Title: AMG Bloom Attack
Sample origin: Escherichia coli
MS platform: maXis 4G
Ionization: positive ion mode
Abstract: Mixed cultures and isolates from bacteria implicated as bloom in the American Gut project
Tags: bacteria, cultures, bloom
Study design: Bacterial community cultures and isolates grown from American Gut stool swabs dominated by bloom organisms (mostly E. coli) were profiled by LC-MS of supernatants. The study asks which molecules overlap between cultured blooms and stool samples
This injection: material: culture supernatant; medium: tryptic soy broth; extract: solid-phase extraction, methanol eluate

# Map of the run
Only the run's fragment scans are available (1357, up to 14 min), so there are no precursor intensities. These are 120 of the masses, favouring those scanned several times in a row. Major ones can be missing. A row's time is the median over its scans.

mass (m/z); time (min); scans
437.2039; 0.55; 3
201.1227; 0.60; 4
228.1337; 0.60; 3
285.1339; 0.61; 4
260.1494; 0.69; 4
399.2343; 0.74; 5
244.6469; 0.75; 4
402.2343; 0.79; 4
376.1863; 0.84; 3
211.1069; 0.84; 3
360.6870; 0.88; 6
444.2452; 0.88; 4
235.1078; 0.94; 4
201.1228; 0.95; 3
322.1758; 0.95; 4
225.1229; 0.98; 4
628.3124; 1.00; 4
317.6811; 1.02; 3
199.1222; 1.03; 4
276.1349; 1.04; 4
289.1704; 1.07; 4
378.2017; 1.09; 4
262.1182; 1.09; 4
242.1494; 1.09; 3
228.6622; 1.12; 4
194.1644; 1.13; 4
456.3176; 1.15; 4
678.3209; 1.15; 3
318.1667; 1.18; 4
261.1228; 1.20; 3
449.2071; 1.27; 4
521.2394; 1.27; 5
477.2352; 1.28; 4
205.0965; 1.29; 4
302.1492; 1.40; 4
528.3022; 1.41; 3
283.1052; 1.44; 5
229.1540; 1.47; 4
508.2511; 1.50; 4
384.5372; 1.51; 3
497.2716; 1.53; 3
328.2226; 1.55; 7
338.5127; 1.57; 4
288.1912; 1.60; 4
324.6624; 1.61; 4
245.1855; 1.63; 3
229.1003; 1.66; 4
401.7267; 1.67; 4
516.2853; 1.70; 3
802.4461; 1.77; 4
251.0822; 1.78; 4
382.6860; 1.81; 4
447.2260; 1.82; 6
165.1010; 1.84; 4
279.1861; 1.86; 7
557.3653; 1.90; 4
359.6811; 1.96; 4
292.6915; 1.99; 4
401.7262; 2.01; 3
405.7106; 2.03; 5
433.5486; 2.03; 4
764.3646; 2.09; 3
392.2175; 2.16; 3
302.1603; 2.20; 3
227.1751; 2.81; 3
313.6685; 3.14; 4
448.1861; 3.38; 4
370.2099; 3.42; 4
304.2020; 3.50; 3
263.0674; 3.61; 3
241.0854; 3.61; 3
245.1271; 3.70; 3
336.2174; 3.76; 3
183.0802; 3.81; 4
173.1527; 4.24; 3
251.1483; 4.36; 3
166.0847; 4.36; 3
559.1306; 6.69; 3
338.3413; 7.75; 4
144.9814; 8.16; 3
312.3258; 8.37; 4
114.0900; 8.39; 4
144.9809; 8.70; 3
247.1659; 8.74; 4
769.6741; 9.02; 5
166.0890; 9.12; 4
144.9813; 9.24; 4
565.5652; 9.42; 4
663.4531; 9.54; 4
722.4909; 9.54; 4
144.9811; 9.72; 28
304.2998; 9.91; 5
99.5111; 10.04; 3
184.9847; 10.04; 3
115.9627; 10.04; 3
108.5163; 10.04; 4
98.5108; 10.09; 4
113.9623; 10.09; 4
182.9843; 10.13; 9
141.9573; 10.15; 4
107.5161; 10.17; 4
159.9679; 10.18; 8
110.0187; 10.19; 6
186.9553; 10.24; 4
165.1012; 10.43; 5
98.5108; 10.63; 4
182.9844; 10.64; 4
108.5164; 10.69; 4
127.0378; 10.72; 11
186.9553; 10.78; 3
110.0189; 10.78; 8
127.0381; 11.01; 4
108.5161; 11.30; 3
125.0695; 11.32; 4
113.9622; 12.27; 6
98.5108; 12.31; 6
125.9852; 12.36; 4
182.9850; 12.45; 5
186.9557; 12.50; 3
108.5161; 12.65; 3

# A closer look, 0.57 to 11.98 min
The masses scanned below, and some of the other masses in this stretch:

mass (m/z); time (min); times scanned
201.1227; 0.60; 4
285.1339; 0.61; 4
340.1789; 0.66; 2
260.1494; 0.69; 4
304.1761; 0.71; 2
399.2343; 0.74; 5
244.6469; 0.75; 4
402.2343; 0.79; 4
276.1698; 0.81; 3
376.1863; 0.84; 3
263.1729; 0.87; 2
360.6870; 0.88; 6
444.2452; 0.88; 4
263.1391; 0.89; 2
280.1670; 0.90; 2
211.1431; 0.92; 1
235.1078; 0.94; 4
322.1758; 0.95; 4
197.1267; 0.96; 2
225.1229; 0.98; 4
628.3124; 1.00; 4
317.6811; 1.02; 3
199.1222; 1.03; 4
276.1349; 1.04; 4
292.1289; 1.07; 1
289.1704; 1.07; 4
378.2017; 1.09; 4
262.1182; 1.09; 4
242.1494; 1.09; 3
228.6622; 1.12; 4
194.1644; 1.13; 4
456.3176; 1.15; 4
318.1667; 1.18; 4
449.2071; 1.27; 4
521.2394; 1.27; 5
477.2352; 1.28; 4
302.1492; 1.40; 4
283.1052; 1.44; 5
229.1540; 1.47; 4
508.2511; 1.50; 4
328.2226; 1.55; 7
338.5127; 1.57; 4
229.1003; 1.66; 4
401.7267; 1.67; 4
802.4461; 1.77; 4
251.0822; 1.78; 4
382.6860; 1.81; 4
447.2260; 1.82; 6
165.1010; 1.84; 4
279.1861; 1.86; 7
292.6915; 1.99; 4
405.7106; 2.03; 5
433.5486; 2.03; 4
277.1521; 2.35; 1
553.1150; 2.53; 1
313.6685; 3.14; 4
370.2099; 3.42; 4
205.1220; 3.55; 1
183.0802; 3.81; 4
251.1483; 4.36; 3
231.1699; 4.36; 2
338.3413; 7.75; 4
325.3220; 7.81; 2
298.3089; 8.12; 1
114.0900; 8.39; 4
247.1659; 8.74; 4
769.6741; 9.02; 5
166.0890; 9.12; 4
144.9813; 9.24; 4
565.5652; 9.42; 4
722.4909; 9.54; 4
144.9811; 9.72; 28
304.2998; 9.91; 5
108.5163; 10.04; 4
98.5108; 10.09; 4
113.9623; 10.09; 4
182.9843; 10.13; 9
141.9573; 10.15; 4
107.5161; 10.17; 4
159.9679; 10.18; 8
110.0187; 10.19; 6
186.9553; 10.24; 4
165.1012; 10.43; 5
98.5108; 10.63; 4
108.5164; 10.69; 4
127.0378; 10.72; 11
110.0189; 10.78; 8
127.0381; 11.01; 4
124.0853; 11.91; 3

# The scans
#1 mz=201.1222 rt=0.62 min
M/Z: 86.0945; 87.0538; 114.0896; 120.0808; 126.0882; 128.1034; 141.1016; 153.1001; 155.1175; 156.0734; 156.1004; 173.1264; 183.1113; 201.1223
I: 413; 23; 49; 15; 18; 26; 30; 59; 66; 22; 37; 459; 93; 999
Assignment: Ion C9H17N2O3+, likely [M+H]+ of C9H16N2O3; structure open. Class: Carboxylic acids and derivatives. This scan alone may not settle the call.
Peak formulas, by exact mass: 87.0538 C3H7N2O+; 114.0896 C6H12NO+; 141.1016 C7H13N2O+; 155.1175 C8H15N2O+; 156.1004 C8H14NO2+; 173.1264 C8H17N2O2+; 183.1113 C9H15N2O2+; 201.1223 C9H17N2O3+ (precursor)

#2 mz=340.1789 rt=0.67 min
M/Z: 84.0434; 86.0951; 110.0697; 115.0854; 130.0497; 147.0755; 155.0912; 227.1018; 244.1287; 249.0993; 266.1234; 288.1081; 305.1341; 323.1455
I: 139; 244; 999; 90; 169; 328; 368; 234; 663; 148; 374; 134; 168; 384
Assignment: Fragments with one fitting formula: 115.0854 C5H11N2O+, 86.0951 C5H12N+.

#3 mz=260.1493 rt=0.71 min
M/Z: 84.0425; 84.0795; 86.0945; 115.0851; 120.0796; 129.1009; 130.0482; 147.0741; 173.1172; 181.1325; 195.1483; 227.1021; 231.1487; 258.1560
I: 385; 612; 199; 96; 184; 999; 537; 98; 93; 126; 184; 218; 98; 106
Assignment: Tentative composition C12H22NO5+. The call may need more than this one scan.

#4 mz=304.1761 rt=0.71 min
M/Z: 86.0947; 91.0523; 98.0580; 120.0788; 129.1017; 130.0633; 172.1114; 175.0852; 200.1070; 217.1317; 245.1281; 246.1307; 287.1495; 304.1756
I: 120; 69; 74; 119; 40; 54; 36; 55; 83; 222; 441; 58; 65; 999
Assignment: [M+H]+ of C15H21N5O2; probably N=C(N)NCCCC1NC(=O)C(Cc2ccccc2)NC1=O or a near isomer. Class: Carboxylic acids and derivatives.
Peak formulas, by exact mass: 86.0947 C5H12N+; 91.0523 C7H7+; 120.0788 C8H10N+; 129.1017 C6H13N2O+; 130.0633 C9H8N+; 172.1114 C12H14N+; 175.0852 C10H11N2O+; 200.1070 C13H14NO+; 245.1281 C14H17N2O2+; 287.1495 C15H19N4O2+; 304.1756 C15H22N5O2+ (precursor)

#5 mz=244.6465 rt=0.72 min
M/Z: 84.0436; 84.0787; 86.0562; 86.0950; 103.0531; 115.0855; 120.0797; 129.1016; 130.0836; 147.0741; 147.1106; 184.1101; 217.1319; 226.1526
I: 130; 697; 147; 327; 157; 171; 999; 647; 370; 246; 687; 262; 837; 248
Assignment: Unknown.

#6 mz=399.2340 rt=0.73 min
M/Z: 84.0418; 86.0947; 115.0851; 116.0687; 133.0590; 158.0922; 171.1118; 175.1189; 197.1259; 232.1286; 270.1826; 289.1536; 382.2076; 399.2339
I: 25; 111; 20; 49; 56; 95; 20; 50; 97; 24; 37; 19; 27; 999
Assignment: Ion C17H31N6O5+, likely [M+H]+ of C17H30N6O5; structure open. Class: Polypeptides.
Possible structures for C17H30N6O5 [M+H]+ (probability): CC(C)CC(NC(=O)C1CCC(=O)N1)C(=O)NC(CCCN=C(N)N)C(=O)O: 13%; Pyroglutamylisoleucylarginine, CCC(C)C(NC(=O)C1CCC(=O)N1)C(=O)NC(CCCN=C(N)N)C(=O)O: 5%; not listed: 82%
Peak formulas, by exact mass: 86.0947 C5H12N+; 158.0922 C6H12N3O2+; 171.1118 C8H15N2O2+; 175.1189 C6H15N4O2+; 232.1286 C9H18N3O4+; 382.2076 C17H28N5O5+; 399.2339 C17H31N6O5+ (precursor)

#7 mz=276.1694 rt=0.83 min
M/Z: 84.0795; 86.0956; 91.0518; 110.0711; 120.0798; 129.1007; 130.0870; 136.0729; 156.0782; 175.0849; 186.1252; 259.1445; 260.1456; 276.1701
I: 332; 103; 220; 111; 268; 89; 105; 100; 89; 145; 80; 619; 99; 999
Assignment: Tentative composition C15H22N3O2+. This scan alone may not settle the call.
Peak formulas, by exact mass: 84.0795 C5H10N+; 86.0956 C5H12N+; 110.0711 C5H8N3+; 120.0798 C8H10N+; 129.1007 C6H13N2O+; 130.0870 C6H12NO2+; 175.0849 C10H11N2O+; 259.1445 C15H19N2O2+; 276.1701 C15H22N3O2+ (precursor)

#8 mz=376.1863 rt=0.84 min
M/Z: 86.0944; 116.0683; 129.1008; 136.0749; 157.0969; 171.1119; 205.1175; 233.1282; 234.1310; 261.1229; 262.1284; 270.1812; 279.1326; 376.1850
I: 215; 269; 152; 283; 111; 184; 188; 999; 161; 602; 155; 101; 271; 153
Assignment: [M+H]+ of C19H25N3O5; probably Pro-Tyr-Pro, O=C(NC(Cc1ccc(O)cc1)C(=O)N1CCCC1C(=O)O)C1CCCN1 or a near isomer.
Peak formulas, by exact mass: 129.1008 C6H13N2O+; 136.0749 C8H10NO+; 157.0969 C7H13N2O2+; 171.1119 C8H15N2O2+; 205.1175 C8H17N2O4+; 233.1282 C13H17N2O2+; 261.1229 C14H17N2O3+; 279.1326 C14H19N2O4+; 376.1850 C19H26N3O5+ (precursor)

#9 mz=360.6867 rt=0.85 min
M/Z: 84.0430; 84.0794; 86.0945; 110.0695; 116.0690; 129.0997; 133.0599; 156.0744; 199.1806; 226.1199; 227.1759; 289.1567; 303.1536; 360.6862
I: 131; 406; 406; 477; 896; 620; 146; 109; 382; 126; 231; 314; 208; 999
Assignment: Fragments with one fitting formula: 116.0690 C5H10NO2+, 84.0794 C5H10N+.

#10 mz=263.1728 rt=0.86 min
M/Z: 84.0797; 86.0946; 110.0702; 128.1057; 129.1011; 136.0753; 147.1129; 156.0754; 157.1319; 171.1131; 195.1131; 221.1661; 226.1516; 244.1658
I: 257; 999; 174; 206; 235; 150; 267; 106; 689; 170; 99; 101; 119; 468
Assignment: Tentative composition C15H23N2O2+. This scan alone may not settle the call.
Peak formulas, by exact mass: 84.0797 C5H10N+; 86.0946 C5H12N+; 128.1057 C7H14NO+; 129.1011 C6H13N2O+; 136.0753 C8H10NO+; 147.1129 C6H15N2O2+; 157.1319 C8H17N2O+; 171.1131 C8H15N2O2+; 195.1131 C10H15N2O2+; 221.1661 C13H21N2O+

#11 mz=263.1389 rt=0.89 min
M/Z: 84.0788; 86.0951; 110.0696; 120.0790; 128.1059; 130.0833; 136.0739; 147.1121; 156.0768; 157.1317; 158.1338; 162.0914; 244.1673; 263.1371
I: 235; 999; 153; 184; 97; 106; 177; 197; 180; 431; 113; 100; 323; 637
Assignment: Tentative composition C14H19N2O3+. This ion alone may not settle the call.
Peak formulas, by exact mass: 86.0951 C5H12N+; 120.0790 C8H10N+; 128.1059 C7H14NO+; 136.0739 C8H10NO+; 147.1121 C6H15N2O2+; 162.0914 C10H12NO+; 263.1371 C14H19N2O3+ (precursor)

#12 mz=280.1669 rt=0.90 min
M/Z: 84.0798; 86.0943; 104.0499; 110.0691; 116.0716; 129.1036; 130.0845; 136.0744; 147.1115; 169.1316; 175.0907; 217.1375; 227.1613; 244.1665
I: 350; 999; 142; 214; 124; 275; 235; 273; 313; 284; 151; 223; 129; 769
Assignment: Fragments with one fitting formula: 129.1036 C6H13N2O+, 116.0716 C5H10NO2+, 104.0499 C7H6N+, 84.0798 C5H10N+.

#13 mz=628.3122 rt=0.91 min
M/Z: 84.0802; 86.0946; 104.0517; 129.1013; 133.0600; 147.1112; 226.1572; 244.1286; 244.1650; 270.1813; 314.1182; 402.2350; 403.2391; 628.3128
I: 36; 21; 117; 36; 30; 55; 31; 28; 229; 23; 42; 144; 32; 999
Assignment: Ion C27H46N7O8S+, likely [M+H]+ of C27H45N7O8S; structure open. Class: Polypeptides. This scan alone may not settle the call.
Possible structures for C27H45N7O8S [M+H]+ (probability): CSCCC(NC(=O)C(C)NC(=O)C1CCC(=O)N1)C(=O)NC(C)C(=O)N1CCCC1C(=O)NC(CCCCN)C(=O)O (in silico): 18%; not listed: 82%
Peak formulas, by exact mass: 84.0802 C5H10N+; 86.0946 C5H12N+; 104.0517 C4H10NS+; 129.1013 C6H13N2O+; 133.0600 C4H9N2O3+; 226.1572 C16H20N+; 244.1650 C11H22N3O3+; 270.1813 C13H24N3O3+; 628.3128 C27H46N7O8S+ (precursor)

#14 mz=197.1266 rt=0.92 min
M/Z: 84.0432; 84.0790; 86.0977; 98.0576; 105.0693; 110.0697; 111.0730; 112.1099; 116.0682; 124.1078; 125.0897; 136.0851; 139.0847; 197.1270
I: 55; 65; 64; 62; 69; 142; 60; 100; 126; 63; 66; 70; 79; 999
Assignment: Tentative composition C10H17N2O2+. This scan alone may not settle the call.

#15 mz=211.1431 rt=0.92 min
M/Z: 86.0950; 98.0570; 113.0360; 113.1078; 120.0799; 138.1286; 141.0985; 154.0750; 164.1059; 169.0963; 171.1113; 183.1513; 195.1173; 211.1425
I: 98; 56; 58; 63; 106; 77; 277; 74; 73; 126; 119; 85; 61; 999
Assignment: Ion formula C11H19N2O2+; adduct and structure open. This scan alone may not settle the call.

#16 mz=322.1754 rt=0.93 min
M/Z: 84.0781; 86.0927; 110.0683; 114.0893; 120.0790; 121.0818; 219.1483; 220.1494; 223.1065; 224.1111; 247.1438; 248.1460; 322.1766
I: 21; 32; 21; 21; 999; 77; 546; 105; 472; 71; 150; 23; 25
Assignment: [M+H]+ of C16H23N3O4; probably Val-Phe-Gly, CC(C)C(N)C(=O)NC(Cc1ccccc1)C(=O)NCC(=O)O or a near isomer. Class: Polypeptides.
Peak formulas, by exact mass: 120.0790 C8H10N+; 219.1483 C13H19N2O+; 223.1065 C11H15N2O3+; 247.1438 C14H19N2O2+; 322.1766 C16H24N3O4+ (precursor)

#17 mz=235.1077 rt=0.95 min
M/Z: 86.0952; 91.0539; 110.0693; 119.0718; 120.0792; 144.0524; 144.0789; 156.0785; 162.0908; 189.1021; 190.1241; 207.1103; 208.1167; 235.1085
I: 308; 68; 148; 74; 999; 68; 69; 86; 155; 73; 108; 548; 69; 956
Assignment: [M+H]+ of C12H14N2O3; probably CYCLO(-PHE-SER), O=C1NC(Cc2ccccc2)C(=O)NC1CO or a near isomer. Class: Carboxylic acids and derivatives.
Peak formulas, by exact mass: 91.0539 C7H7+; 120.0792 C8H10N+; 144.0789 C10H10N+; 162.0908 C10H12NO+; 189.1021 C11H13N2O+; 207.1103 C11H15N2O2+; 235.1085 C12H15N2O3+ (precursor)

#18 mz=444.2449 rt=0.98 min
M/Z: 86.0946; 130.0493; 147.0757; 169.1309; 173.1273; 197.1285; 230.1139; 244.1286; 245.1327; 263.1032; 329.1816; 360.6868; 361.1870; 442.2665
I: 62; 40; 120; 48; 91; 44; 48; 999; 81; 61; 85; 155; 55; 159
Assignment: Ion C19H34N5O7+, likely [M+H]+ of C19H33N5O7; structure open.
Peak formulas, by exact mass: 86.0946 C5H12N+; 130.0493 C5H8NO3+; 147.0757 C5H11N2O3+; 173.1273 C8H17N2O2+; 197.1285 C10H17N2O2+; 230.1139 C9H16N3O4+; 244.1286 C10H18N3O4+; 329.1816 C14H25N4O5+; 361.1870 C18H25N4O4+

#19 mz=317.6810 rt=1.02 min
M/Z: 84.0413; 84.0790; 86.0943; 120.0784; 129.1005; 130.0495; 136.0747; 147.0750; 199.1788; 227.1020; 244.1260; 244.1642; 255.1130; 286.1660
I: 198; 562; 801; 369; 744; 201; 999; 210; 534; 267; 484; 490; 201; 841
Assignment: Fragments with one fitting formula: 84.0790 C5H10N+.

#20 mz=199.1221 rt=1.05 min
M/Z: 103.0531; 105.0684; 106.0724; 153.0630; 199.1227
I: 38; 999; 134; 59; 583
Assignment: Tentatively 1-[(3-methylphenyl)methyl]pyridin-1-ium-2-amine, Cc1cccc(C[n+]2ccccc2N)c1 (C13H15N2, [M]+). Class: Benzene and substituted derivatives.
Possible structures (probability): 1-[(3-methylphenyl)methyl]pyridin-1-ium-2-amine, Cc1cccc(C[n+]2ccccc2N)c1 as [M]+: 65%; 1-[(3-methylphenyl)methyl]pyridin-4-imine, Cc1cccc(Cn2ccc(=N)cc2)c1 as [M]+: 10%; not listed: 25%
Peak formulas, by exact mass: 105.0684 C8H9+; 199.1227 C13H15N2+ (precursor)

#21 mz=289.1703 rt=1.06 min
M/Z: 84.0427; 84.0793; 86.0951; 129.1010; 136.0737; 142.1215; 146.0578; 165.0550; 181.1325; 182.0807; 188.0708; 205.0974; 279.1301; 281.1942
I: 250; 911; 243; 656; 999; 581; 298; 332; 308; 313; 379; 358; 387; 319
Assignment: Fragments with one fitting formula: 86.0951 C5H12N+, 84.0793 C5H10N+.

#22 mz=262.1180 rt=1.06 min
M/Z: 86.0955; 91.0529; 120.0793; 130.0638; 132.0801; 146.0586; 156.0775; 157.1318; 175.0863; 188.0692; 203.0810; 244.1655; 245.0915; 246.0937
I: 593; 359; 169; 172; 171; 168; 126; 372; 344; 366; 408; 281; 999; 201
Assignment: Tentatively Glycyl-tryptophan, NCC(=O)NC(Cc1c[nH]c2ccccc12)C(=O)O or a related isomer (C13H15N3O3, [M+H]+).
Possible structures for C13H15N3O3 [M+H]+ (probability): Glycyl-tryptophan, NCC(=O)NC(Cc1c[nH]c2ccccc12)C(=O)O: 25%; Trp-gly, NC(Cc1c[nH]c2ccccc12)C(=O)NCC(=O)O: 6%; not listed: 69%
Peak formulas, by exact mass: 86.0955 C5H12N+; 91.0529 C7H7+; 120.0793 C8H10N+; 130.0638 C9H8N+; 132.0801 C9H10N+; 146.0586 C9H8NO+; 156.0775 C6H10N3O2+; 175.0863 C10H11N2O+; 188.0692 C11H10NO2+; 203.0810 C11H11N2O2+; 245.0915 C13H13N2O3+

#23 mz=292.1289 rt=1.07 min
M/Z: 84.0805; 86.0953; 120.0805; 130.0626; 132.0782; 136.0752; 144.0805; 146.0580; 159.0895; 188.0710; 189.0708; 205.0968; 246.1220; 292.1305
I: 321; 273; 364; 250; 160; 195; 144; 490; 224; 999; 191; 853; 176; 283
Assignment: [M+H]+ of C14H17N3O4; probably NC(CO)C(=O)NC(Cc1c[nH]c2ccccc12)C(=O)O or a near isomer.
Peak formulas, by exact mass: 84.0805 C5H10N+; 86.0953 C5H12N+; 120.0805 C8H10N+; 136.0752 C8H10NO+; 144.0805 C10H10N+; 188.0710 C11H10NO2+; 205.0968 C11H13N2O2+; 246.1220 C13H16N3O2+; 292.1305 C14H18N3O4+ (precursor)

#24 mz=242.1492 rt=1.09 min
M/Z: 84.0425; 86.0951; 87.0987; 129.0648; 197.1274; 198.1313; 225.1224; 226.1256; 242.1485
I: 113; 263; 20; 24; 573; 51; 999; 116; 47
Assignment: Tentatively CC(C)CC1NC(=O)C(CCC(N)=O)NC1=O or a related isomer (C11H19N3O3, [M+H]+). Class: Carboxylic acids and derivatives.
Peak formulas, by exact mass: 86.0951 C5H12N+; 197.1274 C10H17N2O2+; 225.1224 C11H17N2O3+; 242.1485 C11H20N3O3+ (precursor)

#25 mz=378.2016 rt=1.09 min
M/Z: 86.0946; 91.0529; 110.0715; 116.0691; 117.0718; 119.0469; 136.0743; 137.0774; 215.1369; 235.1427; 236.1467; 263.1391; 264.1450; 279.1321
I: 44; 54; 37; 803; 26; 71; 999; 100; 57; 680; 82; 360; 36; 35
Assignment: [M+H]+ of C19H27N3O5; probably Tyr-Val-Pro, CC(C)C(NC(=O)C(N)Cc1ccc(O)cc1)C(=O)N1CCCC1C(=O)O or a near isomer.
Peak formulas, by exact mass: 86.0946 C5H12N+; 91.0529 C7H7+; 116.0691 C5H10NO2+; 136.0743 C8H10NO+; 215.1369 C10H19N2O3+; 235.1427 C13H19N2O2+; 263.1391 C14H19N2O3+

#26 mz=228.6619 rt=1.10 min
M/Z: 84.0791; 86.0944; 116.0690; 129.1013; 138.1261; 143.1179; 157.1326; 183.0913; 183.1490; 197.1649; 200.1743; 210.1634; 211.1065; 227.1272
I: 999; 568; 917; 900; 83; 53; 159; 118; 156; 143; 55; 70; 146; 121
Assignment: No confident match or formula.

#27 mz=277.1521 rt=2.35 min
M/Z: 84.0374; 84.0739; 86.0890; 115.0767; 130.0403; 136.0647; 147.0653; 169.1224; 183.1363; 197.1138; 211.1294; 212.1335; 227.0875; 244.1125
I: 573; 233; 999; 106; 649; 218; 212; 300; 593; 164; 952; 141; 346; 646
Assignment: Fragments with one fitting formula: 115.0767 C6H11O2+.

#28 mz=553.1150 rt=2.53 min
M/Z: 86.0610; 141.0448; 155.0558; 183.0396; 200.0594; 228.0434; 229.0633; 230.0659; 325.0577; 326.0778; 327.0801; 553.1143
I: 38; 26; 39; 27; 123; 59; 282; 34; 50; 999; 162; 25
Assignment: Ranked ion formulas (unconfirmed): C19H25N2O17+ 0.15.

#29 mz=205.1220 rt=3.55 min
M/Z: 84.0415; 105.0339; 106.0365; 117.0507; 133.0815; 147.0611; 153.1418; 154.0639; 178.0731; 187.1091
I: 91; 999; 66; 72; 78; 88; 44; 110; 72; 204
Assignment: Tentative composition C13H17O2+.
Peak formulas, by exact mass: 105.0339 C7H5O+

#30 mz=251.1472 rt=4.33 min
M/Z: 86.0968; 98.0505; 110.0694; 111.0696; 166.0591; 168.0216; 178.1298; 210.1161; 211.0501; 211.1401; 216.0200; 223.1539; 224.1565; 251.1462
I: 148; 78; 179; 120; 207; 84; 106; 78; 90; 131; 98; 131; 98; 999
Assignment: Fragments with one fitting formula: 86.0968 C5H12N+.

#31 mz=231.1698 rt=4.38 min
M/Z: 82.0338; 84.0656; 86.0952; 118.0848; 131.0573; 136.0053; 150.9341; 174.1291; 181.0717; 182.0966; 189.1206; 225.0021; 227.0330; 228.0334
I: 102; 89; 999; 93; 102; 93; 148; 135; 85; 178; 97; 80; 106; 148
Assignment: [M+H]+ of C11H22N2O3; probably ValylIsoleucine, CCC(C)C(NC(=O)C(N)C(C)C)C(=O)O or a near isomer. Class: Carboxylic acids and derivatives. This scan alone may not settle the call.
Peak formulas, by exact mass: 86.0952 C5H12N+; 118.0848 C5H12NO2+

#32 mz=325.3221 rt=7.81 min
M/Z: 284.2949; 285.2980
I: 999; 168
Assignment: Tentative composition C20H41N2O+. This ion alone may not settle the call.
Peak formulas, by exact mass: 284.2949 C18H38NO+

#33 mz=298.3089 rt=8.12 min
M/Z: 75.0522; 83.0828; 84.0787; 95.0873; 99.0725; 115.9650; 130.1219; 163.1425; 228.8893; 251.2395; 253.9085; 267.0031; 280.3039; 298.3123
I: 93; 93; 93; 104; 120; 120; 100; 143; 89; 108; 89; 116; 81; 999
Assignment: Tentative composition C19H40NO+. This scan alone may not settle the call.

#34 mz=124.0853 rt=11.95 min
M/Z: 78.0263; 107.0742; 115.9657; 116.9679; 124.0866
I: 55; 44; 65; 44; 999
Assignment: Reads as inorganic or metal-containing ion. This scan alone may not settle the call.

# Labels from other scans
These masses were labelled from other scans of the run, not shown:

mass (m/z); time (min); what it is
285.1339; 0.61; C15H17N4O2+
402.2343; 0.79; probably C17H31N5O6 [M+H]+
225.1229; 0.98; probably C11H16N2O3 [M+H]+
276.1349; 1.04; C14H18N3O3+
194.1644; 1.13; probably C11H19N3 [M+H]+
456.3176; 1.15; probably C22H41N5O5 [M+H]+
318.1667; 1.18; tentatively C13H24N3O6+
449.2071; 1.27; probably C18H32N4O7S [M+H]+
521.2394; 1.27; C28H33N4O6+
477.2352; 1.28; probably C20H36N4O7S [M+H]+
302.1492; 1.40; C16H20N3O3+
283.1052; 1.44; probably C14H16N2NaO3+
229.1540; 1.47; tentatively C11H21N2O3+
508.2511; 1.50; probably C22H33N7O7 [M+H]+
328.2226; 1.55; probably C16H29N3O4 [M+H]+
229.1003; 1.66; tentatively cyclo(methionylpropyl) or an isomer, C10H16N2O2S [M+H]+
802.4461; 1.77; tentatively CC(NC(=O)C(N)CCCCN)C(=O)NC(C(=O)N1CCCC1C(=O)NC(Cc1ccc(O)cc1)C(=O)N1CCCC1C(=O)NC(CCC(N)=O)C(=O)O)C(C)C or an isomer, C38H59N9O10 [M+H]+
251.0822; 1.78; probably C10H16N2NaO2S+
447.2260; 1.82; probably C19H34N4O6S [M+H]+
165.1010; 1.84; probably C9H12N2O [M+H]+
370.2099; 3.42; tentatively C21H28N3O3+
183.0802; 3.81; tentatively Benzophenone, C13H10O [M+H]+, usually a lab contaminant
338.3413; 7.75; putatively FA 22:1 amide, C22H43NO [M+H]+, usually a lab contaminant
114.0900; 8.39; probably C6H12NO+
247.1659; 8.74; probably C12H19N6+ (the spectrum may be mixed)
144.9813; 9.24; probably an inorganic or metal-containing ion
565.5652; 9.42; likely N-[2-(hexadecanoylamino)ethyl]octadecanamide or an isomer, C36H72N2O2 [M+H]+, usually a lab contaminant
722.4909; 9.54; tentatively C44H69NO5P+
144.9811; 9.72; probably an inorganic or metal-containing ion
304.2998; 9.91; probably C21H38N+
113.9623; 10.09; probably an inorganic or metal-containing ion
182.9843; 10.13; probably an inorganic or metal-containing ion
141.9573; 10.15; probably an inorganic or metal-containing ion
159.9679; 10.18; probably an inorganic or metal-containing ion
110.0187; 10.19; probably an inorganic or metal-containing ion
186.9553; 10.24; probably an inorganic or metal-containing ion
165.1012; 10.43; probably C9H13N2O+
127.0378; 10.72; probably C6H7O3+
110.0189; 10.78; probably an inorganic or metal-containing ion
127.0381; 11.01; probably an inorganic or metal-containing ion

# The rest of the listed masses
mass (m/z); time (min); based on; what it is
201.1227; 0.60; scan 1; probably C9H16N2O3 [M+H]+
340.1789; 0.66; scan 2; unlabelled
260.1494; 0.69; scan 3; tentatively C12H22NO5+
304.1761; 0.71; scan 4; likely N=C(N)NCCCC1NC(=O)C(Cc2ccccc2)NC1=O or an isomer, C15H21N5O2 [M+H]+
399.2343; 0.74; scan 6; probably C17H30N6O5 [M+H]+
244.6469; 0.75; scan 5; unlabelled
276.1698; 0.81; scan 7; tentatively C15H22N3O2+
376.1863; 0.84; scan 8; likely Pro-Tyr-Pro or an isomer, C19H25N3O5 [M+H]+
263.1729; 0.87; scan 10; tentatively C15H23N2O2+
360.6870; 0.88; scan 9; unlabelled
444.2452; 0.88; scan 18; probably C19H33N5O7 [M+H]+
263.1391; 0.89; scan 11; tentatively C14H19N2O3+
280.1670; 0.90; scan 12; unlabelled
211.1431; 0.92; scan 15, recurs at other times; probably C11H19N2O2+ (perhaps background, or a peak's tail)
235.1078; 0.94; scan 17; likely CYCLO(-PHE-SER) or an isomer, C12H14N2O3 [M+H]+
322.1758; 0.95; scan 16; likely Val-Phe-Gly or an isomer, C16H23N3O4 [M+H]+
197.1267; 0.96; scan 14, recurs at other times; tentatively C10H17N2O2+ (perhaps background, or a peak's tail)
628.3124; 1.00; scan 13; probably C27H45N7O8S [M+H]+
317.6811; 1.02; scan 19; unlabelled
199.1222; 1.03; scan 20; tentatively 1-[(3-methylphenyl)methyl]pyridin-1-ium-2-amine, C13H15N2 [M]+
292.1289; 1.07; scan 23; likely NC(CO)C(=O)NC(Cc1c[nH]c2ccccc12)C(=O)O or an isomer, C14H17N3O4 [M+H]+
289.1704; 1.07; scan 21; unlabelled
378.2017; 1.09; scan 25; likely Tyr-Val-Pro or an isomer, C19H27N3O5 [M+H]+
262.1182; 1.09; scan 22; tentatively Glycyl-tryptophan or an isomer, C13H15N3O3 [M+H]+
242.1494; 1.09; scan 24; tentatively CC(C)CC1NC(=O)C(CCC(N)=O)NC1=O or an isomer, C11H19N3O3 [M+H]+
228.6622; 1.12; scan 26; unlabelled
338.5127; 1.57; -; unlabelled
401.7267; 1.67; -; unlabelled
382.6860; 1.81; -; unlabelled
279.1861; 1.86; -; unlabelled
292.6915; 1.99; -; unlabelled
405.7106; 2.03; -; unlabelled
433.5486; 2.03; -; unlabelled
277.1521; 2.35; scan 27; unlabelled
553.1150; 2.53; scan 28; unlabelled
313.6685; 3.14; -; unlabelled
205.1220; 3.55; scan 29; tentatively C13H17O2+
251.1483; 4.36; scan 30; unlabelled
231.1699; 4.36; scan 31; likely ValylIsoleucine or an isomer, C11H22N2O3 [M+H]+
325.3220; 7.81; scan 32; tentatively C20H41N2O+
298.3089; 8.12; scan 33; tentatively C19H40NO+
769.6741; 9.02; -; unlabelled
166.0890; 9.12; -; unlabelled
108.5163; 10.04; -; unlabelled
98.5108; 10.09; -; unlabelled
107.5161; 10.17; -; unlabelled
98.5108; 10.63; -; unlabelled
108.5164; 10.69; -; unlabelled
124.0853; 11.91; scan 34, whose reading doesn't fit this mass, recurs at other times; unlabelled (perhaps background, or a peak's tail)